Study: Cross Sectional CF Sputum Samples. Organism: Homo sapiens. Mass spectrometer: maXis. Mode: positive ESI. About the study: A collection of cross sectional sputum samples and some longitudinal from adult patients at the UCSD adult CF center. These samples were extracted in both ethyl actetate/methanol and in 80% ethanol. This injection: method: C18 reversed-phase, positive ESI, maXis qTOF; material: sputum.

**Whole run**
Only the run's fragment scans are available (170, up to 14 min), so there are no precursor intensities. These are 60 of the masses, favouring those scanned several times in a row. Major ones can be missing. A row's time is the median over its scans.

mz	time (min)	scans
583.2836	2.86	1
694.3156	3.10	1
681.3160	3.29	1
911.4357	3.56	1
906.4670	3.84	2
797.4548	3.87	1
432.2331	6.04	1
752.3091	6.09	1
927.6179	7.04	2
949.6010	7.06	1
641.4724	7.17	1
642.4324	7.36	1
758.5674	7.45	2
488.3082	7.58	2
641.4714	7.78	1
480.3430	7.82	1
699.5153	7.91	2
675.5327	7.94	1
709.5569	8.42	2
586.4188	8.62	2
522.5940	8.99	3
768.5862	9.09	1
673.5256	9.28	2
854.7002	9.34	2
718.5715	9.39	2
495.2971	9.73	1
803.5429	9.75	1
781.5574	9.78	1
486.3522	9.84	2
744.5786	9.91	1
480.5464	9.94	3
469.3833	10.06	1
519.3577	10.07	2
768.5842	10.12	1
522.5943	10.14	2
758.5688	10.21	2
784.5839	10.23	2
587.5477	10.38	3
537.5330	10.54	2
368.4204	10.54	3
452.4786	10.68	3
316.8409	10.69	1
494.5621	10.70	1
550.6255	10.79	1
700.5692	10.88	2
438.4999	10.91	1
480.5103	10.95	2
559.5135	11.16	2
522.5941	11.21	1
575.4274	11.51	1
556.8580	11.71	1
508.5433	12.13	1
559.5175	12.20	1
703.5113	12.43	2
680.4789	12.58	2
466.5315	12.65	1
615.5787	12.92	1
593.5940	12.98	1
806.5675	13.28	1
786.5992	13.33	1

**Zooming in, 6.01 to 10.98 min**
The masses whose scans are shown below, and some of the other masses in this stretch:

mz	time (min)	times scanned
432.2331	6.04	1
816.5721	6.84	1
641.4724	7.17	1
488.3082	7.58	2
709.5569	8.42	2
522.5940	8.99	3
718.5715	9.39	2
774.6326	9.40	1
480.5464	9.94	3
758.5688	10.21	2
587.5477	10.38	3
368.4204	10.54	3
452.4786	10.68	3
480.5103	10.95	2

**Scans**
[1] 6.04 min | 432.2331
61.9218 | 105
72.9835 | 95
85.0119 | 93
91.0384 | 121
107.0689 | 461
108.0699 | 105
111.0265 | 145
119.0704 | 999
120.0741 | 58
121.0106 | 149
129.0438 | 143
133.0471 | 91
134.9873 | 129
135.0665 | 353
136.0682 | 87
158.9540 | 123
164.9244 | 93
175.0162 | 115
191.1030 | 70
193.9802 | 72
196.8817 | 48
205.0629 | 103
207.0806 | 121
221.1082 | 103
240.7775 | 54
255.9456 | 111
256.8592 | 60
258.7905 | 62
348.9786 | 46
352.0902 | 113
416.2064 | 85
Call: Low-mass fragments fit 119.0704 C5H11O3+, 91.0384 C3H7O3+. No confident formula. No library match.

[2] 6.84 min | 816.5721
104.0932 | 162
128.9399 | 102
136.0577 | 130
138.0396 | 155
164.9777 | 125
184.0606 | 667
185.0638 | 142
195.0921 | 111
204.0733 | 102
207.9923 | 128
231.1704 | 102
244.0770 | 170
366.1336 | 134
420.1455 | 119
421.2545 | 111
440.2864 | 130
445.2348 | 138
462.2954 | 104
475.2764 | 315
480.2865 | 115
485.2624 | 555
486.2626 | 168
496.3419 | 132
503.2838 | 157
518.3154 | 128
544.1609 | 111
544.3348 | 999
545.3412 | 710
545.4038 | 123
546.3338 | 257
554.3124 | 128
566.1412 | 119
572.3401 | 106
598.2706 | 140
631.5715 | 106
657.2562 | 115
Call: Best ion formula, uncertain: C44H83NO10P+. Class: Glycerophospholipids.
Peak formulas, by exact mass: 138.0396 C3H8NO5+ | 184.0606 C8H10NO4+ | 207.9923 C9H5O4P+• | 244.0770 C17H10NO+ | 421.2545 C31H33O+ | 462.2954 C23H45NO6P+ | 486.2626 C24H41NO7P+ | 496.3419 C24H51NO7P+ | 545.3412 C25H54O10P+ | 546.3338 C28H51O8P+• | 554.3124 C25H49NO10P+

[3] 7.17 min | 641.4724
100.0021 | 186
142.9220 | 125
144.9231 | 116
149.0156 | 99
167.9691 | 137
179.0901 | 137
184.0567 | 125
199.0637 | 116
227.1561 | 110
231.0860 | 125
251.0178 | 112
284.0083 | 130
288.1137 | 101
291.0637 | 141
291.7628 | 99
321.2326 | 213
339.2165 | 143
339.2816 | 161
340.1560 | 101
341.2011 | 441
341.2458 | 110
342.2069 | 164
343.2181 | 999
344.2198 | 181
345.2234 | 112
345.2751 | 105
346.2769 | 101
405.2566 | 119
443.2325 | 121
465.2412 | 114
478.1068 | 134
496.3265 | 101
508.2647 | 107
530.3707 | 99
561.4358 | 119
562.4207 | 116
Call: Best ion formula, uncertain: C40H65O6+. Another ion of the same compound would help confirm this. Much of the strong signal is not assigned to this ion.

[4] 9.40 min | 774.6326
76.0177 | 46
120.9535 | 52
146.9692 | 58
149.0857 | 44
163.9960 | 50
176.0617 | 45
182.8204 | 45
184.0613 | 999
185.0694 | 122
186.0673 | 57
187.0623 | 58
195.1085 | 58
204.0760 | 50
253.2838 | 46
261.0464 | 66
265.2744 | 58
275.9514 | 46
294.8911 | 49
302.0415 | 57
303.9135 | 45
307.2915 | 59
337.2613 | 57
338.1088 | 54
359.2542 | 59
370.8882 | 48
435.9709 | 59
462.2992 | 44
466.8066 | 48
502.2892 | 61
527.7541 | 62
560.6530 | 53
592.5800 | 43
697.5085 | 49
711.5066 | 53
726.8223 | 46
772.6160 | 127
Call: Tentatively the lipid PC O-36:1 (C44H88NO7P, [M+H]+). This scan alone may not settle the call.
Peak formulas, by exact mass: 184.0613 C8H10NO4+ | 185.0694 C8H11NO4+• | 462.2992 C23H45NO6P+ | 592.5800 C42H74N+

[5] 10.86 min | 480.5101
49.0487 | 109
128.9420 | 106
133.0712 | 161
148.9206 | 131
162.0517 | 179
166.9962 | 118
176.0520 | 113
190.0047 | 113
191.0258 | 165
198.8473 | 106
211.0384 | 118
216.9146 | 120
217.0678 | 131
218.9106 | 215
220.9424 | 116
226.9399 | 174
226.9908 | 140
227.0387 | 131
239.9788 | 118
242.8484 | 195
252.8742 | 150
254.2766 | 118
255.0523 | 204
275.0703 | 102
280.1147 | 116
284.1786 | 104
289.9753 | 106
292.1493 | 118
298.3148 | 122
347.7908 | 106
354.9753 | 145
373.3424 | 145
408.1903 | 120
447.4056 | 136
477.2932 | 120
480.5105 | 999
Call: Best ion formula, uncertain: C32H66NO+. This scan alone may not settle the call. Much of the strong signal is not assigned to this ion.

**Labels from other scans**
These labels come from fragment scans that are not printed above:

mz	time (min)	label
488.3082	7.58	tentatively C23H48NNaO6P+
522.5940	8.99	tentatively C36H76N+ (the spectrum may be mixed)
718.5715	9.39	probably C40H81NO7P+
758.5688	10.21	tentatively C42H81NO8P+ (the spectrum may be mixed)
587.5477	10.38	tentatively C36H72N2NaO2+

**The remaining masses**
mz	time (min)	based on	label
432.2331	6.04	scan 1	unassigned
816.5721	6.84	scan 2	tentatively C44H83NO10P+
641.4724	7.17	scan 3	tentatively C40H65O6+ (the spectrum may be mixed)
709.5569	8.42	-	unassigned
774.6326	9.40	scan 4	tentatively PC O-36:1, C44H88NO7P [M+H]+
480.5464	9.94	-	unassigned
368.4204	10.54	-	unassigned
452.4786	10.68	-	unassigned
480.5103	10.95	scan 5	tentatively C32H66NO+ (the spectrum may be mixed)